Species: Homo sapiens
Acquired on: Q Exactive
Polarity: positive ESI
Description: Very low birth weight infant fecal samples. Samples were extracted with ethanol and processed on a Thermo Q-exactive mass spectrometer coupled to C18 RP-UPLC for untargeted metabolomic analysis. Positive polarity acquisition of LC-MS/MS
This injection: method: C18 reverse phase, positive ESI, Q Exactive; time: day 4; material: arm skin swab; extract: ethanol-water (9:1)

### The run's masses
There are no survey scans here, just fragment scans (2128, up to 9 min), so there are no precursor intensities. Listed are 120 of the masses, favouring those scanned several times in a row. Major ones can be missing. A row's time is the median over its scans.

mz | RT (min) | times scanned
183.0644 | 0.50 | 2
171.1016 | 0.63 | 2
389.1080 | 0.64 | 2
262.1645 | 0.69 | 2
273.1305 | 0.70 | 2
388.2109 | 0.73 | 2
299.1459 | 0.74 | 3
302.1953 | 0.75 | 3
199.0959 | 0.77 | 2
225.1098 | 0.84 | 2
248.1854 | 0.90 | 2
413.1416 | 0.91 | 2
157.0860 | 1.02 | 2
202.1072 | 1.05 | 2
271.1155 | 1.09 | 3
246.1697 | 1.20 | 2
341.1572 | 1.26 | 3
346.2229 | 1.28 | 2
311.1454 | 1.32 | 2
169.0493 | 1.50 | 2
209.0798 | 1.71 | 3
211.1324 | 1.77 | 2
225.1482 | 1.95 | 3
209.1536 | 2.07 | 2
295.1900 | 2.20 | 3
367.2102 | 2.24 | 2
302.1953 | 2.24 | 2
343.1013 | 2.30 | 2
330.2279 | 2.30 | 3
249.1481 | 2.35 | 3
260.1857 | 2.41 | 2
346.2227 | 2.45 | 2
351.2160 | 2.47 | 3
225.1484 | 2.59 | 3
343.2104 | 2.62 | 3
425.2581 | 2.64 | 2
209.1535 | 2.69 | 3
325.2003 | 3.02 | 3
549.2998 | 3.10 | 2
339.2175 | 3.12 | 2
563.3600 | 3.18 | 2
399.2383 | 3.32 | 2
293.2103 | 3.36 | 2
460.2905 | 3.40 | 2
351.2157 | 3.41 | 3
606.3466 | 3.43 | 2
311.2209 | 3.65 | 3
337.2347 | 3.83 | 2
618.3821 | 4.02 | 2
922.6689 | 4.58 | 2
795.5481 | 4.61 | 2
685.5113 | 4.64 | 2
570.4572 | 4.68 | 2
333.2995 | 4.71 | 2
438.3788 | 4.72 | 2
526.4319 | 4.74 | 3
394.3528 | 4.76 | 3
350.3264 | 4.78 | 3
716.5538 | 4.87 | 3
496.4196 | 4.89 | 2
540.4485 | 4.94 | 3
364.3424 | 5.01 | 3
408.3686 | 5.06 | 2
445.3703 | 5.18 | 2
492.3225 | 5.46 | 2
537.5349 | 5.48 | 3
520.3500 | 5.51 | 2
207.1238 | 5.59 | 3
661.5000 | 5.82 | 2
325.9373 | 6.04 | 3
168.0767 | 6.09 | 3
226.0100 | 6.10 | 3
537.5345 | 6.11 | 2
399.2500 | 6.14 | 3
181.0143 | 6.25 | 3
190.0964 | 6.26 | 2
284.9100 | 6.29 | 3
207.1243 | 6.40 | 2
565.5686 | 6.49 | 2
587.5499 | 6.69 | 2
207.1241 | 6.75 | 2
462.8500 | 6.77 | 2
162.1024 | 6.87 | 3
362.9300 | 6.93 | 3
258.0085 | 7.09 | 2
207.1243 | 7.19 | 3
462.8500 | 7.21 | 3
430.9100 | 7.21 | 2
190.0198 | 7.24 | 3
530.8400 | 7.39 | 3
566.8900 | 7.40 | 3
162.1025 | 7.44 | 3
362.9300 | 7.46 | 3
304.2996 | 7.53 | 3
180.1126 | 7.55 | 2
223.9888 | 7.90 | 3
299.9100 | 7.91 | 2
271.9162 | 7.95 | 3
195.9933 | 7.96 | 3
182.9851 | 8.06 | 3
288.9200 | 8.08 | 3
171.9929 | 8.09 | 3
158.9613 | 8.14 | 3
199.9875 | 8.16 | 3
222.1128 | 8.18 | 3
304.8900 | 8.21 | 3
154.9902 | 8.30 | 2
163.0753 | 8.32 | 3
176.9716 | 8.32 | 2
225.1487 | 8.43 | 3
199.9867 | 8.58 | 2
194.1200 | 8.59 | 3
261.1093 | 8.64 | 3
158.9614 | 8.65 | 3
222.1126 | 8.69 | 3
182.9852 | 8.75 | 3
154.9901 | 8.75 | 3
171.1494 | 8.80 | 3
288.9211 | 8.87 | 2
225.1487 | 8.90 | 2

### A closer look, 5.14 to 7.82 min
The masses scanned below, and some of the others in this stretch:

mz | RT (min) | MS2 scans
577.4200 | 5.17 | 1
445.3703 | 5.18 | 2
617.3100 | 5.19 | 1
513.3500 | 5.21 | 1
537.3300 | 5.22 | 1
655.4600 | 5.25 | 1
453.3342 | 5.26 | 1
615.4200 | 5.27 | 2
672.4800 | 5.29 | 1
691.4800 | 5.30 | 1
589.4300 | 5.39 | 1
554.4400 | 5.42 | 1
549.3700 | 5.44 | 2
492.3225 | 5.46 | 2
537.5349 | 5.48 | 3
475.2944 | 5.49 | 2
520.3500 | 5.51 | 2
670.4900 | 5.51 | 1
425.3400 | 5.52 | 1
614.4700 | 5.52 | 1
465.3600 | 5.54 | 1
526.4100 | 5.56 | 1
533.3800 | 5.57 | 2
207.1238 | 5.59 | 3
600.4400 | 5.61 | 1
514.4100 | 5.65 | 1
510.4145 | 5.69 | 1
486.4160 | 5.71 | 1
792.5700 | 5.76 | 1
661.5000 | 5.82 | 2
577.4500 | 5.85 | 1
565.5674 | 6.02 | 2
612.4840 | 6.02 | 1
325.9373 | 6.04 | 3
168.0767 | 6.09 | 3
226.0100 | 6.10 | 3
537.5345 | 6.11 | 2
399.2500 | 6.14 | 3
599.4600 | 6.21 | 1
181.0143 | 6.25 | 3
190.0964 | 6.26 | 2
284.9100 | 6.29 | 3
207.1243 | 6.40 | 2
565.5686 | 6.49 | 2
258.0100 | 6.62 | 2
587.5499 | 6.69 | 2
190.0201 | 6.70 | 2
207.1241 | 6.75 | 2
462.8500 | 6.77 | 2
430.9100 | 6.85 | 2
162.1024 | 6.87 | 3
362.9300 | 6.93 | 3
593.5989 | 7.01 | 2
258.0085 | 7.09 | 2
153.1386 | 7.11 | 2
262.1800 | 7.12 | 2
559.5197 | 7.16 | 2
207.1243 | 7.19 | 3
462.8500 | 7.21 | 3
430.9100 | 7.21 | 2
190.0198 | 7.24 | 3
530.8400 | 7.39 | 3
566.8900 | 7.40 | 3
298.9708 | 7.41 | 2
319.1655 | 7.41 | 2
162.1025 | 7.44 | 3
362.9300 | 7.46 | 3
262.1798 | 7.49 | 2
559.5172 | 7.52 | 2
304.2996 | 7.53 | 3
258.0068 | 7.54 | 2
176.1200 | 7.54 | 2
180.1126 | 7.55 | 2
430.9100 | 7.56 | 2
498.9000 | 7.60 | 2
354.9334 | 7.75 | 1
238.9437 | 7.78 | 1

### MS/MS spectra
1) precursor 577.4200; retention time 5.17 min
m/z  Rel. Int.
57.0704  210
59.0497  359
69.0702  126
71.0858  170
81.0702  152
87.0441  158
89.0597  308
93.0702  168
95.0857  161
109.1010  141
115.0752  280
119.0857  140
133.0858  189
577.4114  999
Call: Small ions: 119.0857 C9H11+, 109.1010 C8H13+, 95.0857 C7H11+, 93.0702 C7H9+, 89.0597 C4H9O2+, 87.0441 C4H7O2+, 81.0702 C6H9+, 71.0858 C5H11+, 69.0702 C5H9+, 59.0497 C3H7O+, 57.0704 C4H9+. Often a marker: 89.0597 (polyethylene glycol unit); isomers are possible. No formula scored well. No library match.

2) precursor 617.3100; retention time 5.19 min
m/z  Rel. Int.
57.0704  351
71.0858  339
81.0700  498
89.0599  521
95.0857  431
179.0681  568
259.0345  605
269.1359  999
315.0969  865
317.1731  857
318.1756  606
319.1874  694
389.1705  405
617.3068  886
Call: Small ions: 95.0857 C7H11+, 89.0599 C4H9O2+, 81.0700 C6H9+, 71.0858 C5H11+, 57.0704 C4H9+. Often a marker: 89.0599 (polyethylene glycol unit); isomers are possible. No formula scored well. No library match.

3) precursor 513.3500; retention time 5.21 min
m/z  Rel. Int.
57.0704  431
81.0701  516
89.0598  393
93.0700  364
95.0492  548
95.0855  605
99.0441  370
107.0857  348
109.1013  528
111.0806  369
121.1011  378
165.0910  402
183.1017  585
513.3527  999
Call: Small ions: 109.1013 C8H13+, 107.0857 C8H11+, 95.0855 C7H11+, 93.0700 C7H9+, 89.0598 C4H9O2+, 81.0701 C6H9+, 57.0704 C4H9+. Often a marker: 89.0598 (polyethylene glycol unit); isomers are possible. No formula scored well. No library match.

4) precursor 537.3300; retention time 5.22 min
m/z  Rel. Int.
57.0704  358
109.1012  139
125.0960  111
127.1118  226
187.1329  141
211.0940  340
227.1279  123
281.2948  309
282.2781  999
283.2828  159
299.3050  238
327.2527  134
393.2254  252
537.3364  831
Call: Small ions: 109.1012 C8H13+, 57.0704 C4H9+. No formula scored well. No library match.

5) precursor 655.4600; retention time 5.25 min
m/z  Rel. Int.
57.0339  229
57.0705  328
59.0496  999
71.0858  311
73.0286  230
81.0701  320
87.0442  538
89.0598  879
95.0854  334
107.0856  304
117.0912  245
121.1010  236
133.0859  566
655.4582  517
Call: Best ion formula, uncertain: C33H67O12+. Another ion of the same compound would help confirm this. Confidence 0.60.
Assigned peaks:
- 57.0339 C3H5O+
- 57.0705 C4H9+
- 59.0496 C3H7O+
- 71.0858 C5H11+
- 73.0286 C3H5O2+
- 81.0701 C6H9+
- 87.0442 C4H7O2+
- 89.0598 C4H9O2+
- 95.0854 C7H11+
- 107.0856 C8H11+
- 117.0912 C6H13O2+
- 655.4582 C33H67O12+ (precursor)

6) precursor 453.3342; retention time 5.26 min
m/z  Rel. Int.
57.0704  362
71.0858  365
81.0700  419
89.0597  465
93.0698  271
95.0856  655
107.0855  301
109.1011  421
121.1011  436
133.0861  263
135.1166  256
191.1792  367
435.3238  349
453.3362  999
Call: Ion formula C30H45O3+; adduct and structure open. Confidence 1.00.
Assigned peaks:
- 57.0704 C4H9+
- 71.0858 C5H11+
- 81.0700 C6H9+
- 93.0698 C7H9+
- 95.0856 C7H11+
- 107.0855 C8H11+
- 109.1011 C8H13+
- 135.1166 C10H15+
- 191.1792 C14H23+
- 435.3238 C30H43O2+ loss of H2O
- 453.3362 C30H45O3+ (precursor)

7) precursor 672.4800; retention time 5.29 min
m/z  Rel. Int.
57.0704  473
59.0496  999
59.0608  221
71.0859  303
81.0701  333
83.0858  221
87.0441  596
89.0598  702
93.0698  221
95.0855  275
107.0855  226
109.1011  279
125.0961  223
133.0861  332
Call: Small ions: 109.1011 C8H13+, 107.0855 C8H11+, 95.0855 C7H11+, 93.0698 C7H9+, 89.0598 C4H9O2+, 87.0441 C4H7O2+, 83.0858 C6H11+, 81.0701 C6H9+, 71.0859 C5H11+, 59.0608 C2H7N2+, 59.0496 C3H7O+, 57.0704 C4H9+. Often a marker: 89.0598 (polyethylene glycol unit); isomers are possible. No formula scored well. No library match.

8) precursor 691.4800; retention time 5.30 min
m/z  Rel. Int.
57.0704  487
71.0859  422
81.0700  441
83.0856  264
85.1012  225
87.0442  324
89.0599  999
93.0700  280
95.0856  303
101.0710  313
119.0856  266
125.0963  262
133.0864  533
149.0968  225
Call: Small ions: 119.0856 C9H11+, 101.0710 C4H9N2O+, 95.0856 C7H11+, 93.0700 C7H9+, 89.0599 C4H9O2+, 87.0442 C4H7O2+, 85.1012 C6H13+, 83.0856 C6H11+, 81.0700 C6H9+, 71.0859 C5H11+, 57.0704 C4H9+. Often a marker: 89.0599 (polyethylene glycol unit); isomers are possible. No formula scored well. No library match.

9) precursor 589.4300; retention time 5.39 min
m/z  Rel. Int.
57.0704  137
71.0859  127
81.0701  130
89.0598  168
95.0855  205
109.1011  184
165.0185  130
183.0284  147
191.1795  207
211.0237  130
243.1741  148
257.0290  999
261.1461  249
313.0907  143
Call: Small ions: 109.1011 C8H13+, 95.0855 C7H11+, 89.0598 C4H9O2+, 81.0701 C6H9+, 71.0859 C5H11+, 57.0704 C4H9+. Often a marker: 89.0598 (polyethylene glycol unit); isomers are possible. No formula scored well. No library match.

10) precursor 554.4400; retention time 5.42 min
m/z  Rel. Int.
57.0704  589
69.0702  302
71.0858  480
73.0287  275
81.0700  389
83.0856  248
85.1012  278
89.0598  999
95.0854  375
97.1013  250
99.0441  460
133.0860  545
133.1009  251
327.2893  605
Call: Small ions: 97.1013 C7H13+, 95.0854 C7H11+, 89.0598 C4H9O2+, 85.1012 C6H13+, 83.0856 C6H11+, 81.0700 C6H9+, 73.0287 C3H5O2+, 71.0858 C5H11+, 69.0702 C5H9+, 57.0704 C4H9+. Often a marker: 89.0598 (polyethylene glycol unit); isomers are possible. No formula scored well. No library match.

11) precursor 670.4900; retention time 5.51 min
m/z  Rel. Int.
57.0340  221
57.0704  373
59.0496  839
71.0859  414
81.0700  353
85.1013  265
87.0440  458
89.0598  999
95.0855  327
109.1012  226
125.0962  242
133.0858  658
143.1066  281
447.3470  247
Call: Ion formula C37H68NO9+; adduct and structure open. Another ion of the same compound would help confirm this. Confidence 0.95.
Assigned peaks:
- 57.0340 C3H5O+
- 57.0704 C4H9+
- 59.0496 C3H7O+
- 71.0859 C5H11+
- 81.0700 C6H9+
- 85.1013 C6H13+
- 87.0440 C4H7O2+
- 95.0855 C7H11+
- 109.1012 C8H13+
- 143.1066 C8H15O2+
- 447.3470 C28H47O4+

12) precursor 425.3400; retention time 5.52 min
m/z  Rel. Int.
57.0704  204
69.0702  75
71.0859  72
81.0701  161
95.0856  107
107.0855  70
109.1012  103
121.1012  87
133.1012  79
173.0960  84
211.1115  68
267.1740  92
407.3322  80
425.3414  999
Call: Best ion formula, uncertain: C29H45O2+. Confidence 0.56.
Assigned peaks:
- 57.0704 C4H9+
- 69.0702 C5H9+
- 71.0859 C5H11+
- 81.0701 C6H9+
- 95.0856 C7H11+
- 107.0855 C8H11+
- 109.1012 C8H13+
- 173.0960 C12H13O+
- 211.1115 C15H15O+
- 267.1740 C19H23O+ loss of C10H22O
- 407.3322 C29H43O+ loss of H2O
- 425.3414 C29H45O2+ (precursor)

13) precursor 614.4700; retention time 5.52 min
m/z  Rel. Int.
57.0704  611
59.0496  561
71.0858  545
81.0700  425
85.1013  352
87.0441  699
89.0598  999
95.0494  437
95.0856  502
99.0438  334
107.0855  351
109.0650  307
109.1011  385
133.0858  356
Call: Small ions: 109.1011 C8H13+, 109.0650 C7H9O+, 107.0855 C8H11+, 95.0856 C7H11+, 95.0494 C6H7O+, 89.0598 C4H9O2+, 87.0441 C4H7O2+, 85.1013 C6H13+, 81.0700 C6H9+, 71.0858 C5H11+, 59.0496 C3H7O+, 57.0704 C4H9+. Often a marker: 89.0598 (polyethylene glycol unit); isomers are possible. No formula scored well. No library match.

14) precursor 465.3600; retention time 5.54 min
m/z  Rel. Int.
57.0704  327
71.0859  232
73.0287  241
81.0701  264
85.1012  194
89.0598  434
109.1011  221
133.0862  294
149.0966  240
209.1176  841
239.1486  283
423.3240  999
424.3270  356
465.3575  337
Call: Small ions: 109.1011 C8H13+, 89.0598 C4H9O2+, 85.1012 C6H13+, 81.0701 C6H9+, 73.0287 C3H5O2+, 71.0859 C5H11+, 57.0704 C4H9+. Often a marker: 89.0598 (polyethylene glycol unit); isomers are possible. No formula scored well. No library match.

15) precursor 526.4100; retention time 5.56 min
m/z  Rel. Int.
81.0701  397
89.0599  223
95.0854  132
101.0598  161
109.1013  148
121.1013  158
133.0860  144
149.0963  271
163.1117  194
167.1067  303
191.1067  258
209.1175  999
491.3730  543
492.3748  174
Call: Likely formula C30H52O6 ([M+NH4]+, ion C30H56NO6+). Confidence 0.99.
Assigned peaks:
- 81.0701 C6H9+
- 95.0854 C7H11+
- 101.0598 C5H9O2+
- 109.1013 C8H13+
- 163.1117 C11H15O+
- 167.1067 C10H15O2+
- 191.1067 C12H15O2+
- 209.1175 C12H17O3+
- 491.3730 C30H51O5+ loss of H2O + NH3

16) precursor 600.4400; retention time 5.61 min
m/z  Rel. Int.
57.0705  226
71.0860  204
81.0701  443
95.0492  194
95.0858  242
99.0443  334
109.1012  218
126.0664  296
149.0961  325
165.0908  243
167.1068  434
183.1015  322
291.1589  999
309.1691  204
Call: Small ions: 109.1012 C8H13+, 99.0443 C5H7O2+, 95.0858 C7H11+, 81.0701 C6H9+, 71.0860 C5H11+, 57.0705 C4H9+. No formula scored well. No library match.

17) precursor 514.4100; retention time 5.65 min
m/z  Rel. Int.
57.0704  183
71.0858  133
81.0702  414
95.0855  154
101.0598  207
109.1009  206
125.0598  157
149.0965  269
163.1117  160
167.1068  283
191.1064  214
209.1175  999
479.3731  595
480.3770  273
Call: Likely formula C29H52O6 ([M+NH4]+, ion C29H56NO6+). Confidence 0.98.
Assigned peaks:
- 57.0704 C4H9+
- 71.0858 C5H11+
- 81.0702 C6H9+
- 95.0855 C7H11+
- 101.0598 C5H9O2+
- 109.1009 C8H13+
- 125.0598 C7H9O2+
- 163.1117 C11H15O+
- 167.1068 C10H15O2+
- 191.1064 C12H15O2+
- 209.1175 C12H17O3+
- 479.3731 C29H51O5+ loss of H2O + NH3

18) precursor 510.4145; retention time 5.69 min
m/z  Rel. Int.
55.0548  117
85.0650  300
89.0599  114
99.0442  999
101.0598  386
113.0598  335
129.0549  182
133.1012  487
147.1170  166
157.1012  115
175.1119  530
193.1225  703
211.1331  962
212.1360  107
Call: Likely formula C30H52O5 ([M+NH4]+, ion C30H56NO5+). Confidence 0.92.
Assigned peaks:
- 55.0548 C4H7+
- 85.0650 C5H9O+
- 99.0442 C5H7O2+
- 101.0598 C5H9O2+
- 113.0598 C6H9O2+
- 129.0549 C6H9O3+
- 147.1170 C11H15+
- 157.1012 C12H13+
- 175.1119 C12H15O+
- 193.1225 C12H17O2+
- 211.1331 C12H19O3+

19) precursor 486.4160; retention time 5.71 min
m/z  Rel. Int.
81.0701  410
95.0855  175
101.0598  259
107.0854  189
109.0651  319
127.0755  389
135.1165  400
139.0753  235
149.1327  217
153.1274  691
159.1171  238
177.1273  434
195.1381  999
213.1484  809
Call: Likely formula C28H52O5 ([M+NH4]+, ion C28H56NO5+). Confidence 0.91.
Assigned peaks:
- 81.0701 C6H9+
- 95.0855 C7H11+
- 101.0598 C5H9O2+
- 107.0854 C8H11+
- 109.0651 C7H9O+
- 127.0755 C7H11O2+
- 135.1165 C10H15+
- 139.0753 C8H11O2+
- 149.1327 C11H17+
- 153.1274 C10H17O+
- 159.1171 C12H15+
- 177.1273 C12H17O+
- 195.1381 C12H19O2+
- 213.1484 C12H21O3+

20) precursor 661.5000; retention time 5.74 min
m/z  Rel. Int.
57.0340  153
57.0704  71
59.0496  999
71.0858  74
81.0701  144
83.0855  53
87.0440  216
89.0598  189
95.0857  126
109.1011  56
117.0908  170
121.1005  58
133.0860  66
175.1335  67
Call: Small ions: 109.1011 C8H13+, 95.0857 C7H11+, 89.0598 C4H9O2+, 87.0440 C4H7O2+, 83.0855 C6H11+, 81.0701 C6H9+, 71.0858 C5H11+, 59.0496 C3H7O+, 57.0704 C4H9+, 57.0340 C3H5O+. Often a marker: 89.0598 (polyethylene glycol unit); isomers are possible. Tentative formulas, best first: C35H69N2O9+, score 0.24; C40H69O7+, score 0.15. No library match.

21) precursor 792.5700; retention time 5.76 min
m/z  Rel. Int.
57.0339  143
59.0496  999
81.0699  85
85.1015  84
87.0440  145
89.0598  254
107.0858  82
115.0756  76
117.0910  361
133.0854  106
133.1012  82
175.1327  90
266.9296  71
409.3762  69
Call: Small ions: 115.0756 C6H11O2+, 107.0858 C8H11+, 89.0598 C4H9O2+, 87.0440 C4H7O2+, 85.1015 C6H13+, 81.0699 C6H9+, 59.0496 C3H7O+, 57.0339 C3H5O+. Often a marker: 89.0598 (polyethylene glycol unit); isomers are possible. No formula scored well. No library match.

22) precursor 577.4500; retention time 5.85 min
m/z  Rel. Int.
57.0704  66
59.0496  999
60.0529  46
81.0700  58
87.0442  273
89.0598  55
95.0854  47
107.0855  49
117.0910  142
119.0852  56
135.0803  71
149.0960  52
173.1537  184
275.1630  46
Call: Small ions: 119.0852 C9H11+, 89.0598 C4H9O2+, 87.0442 C4H7O2+, 81.0700 C6H9+, 59.0496 C3H7O+, 57.0704 C4H9+. Tentative formulas, best first: C32H65O6S+, score 0.16. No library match.

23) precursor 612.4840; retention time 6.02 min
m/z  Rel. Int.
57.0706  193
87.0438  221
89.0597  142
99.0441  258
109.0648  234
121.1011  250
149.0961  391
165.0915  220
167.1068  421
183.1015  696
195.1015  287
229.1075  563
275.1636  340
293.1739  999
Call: Best ion formula, uncertain: C35H66NO7+. Confidence 0.58.
Assigned peaks:
- 57.0706 C4H9+
- 87.0438 C4H7O2+
- 99.0441 C5H7O2+
- 109.0648 C7H9O+
- 165.0915 C10H13O2+
- 167.1068 C10H15O2+
- 183.1015 C10H15O3+
- 195.1015 C11H15O3+
- 229.1075 C11H17O5+
- 275.1636 C17H23O3+
- 293.1739 C17H25O4+

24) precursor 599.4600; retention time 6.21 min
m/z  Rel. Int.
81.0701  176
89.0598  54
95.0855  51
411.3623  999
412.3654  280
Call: Small ions: 95.0855 C7H11+, 89.0598 C4H9O2+, 81.0701 C6H9+. No formula scored well. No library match.

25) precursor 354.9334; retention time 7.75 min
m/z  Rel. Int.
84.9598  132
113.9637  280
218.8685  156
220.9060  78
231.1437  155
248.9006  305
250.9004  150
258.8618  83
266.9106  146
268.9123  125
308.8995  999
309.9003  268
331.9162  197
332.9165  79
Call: Reads as inorganic or metal-containing ion. Confidence 0.80.

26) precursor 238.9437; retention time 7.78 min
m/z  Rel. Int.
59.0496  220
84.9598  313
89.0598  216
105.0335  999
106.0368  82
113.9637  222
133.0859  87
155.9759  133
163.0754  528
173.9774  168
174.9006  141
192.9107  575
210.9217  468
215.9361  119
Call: Reads as inorganic or metal-containing ion. Confidence 0.80.

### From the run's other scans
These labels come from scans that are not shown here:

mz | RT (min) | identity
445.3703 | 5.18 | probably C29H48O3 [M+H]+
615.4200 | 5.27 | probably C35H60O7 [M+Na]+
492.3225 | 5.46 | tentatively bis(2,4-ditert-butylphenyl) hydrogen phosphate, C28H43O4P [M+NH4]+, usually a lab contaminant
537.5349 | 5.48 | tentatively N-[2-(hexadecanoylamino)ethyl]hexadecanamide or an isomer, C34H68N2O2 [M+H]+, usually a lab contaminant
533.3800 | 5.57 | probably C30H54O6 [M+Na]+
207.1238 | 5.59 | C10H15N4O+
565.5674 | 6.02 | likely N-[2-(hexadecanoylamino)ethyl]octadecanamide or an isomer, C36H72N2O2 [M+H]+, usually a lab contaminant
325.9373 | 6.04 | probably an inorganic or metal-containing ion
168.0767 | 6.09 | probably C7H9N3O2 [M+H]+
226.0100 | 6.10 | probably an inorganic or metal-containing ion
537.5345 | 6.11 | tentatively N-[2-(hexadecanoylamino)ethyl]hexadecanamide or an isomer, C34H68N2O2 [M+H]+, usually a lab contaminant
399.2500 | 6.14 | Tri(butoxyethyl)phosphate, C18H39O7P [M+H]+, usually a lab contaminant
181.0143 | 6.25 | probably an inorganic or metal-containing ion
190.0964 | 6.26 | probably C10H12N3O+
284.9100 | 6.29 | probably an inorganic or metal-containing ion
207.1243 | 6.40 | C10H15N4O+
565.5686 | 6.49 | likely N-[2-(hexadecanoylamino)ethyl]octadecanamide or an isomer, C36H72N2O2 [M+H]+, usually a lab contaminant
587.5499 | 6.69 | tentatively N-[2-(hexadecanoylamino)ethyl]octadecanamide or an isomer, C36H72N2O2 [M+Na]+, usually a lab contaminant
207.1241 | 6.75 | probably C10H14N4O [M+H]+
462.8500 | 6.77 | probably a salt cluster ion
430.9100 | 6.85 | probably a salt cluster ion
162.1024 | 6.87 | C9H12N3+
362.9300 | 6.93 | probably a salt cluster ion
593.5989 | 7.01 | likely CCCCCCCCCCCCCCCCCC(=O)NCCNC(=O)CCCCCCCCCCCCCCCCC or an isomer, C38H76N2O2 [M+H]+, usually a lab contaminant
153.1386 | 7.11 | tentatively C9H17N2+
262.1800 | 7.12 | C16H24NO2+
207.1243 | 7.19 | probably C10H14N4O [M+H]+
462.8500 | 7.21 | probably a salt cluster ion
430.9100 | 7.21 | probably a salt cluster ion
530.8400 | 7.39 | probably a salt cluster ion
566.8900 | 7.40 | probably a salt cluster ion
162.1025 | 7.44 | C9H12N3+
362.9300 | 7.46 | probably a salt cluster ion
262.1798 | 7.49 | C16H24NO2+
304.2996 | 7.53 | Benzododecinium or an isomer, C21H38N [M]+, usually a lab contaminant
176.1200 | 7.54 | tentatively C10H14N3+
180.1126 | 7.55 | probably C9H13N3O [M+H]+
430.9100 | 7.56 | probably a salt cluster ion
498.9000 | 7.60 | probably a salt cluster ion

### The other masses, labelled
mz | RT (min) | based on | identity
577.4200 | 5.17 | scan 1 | unassigned
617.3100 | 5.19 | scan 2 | unassigned
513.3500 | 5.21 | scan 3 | unassigned
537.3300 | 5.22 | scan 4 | unassigned
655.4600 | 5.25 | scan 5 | tentatively C33H67O12+
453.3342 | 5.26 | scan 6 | C30H45O3+
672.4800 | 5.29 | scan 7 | unassigned
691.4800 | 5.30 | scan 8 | unassigned
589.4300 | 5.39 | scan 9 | unassigned
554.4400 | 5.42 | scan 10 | unassigned
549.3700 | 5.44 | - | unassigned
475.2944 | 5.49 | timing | probably [M+H]+ of the molecule that gives 492.3225 (C28H43O4P), usually a lab contaminant
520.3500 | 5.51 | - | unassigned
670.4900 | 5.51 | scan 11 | probably C37H68NO9+
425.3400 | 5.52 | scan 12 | tentatively C29H45O2+
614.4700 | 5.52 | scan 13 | unassigned
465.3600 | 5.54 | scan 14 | unassigned
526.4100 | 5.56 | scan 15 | probably C30H52O6 [M+NH4]+
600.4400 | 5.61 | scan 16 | unassigned
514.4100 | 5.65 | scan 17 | probably C29H52O6 [M+NH4]+
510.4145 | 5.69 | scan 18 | probably C30H52O5 [M+NH4]+
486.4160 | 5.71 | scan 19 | probably C28H52O5 [M+NH4]+
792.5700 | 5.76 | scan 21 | unassigned
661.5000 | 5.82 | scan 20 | unassigned
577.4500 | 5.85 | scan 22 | unassigned
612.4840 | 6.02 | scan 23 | tentatively C35H66NO7+
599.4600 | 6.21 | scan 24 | unassigned
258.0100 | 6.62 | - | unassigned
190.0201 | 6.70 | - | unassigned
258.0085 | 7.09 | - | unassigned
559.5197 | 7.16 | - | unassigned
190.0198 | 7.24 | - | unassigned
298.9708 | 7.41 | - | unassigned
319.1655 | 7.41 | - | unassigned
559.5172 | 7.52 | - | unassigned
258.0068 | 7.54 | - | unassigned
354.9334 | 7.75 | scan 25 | probably an inorganic or metal-containing ion
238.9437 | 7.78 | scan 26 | probably an inorganic or metal-containing ion

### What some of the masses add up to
- At 5.46 min, 2 masses probably come from one molecule, tentatively bis(2,4-ditert-butylphenyl) hydrogen phosphate (C28H43O4P), usually a lab contaminant: 492.3225 [M+NH4]+ and 475.2944 [M+H]+.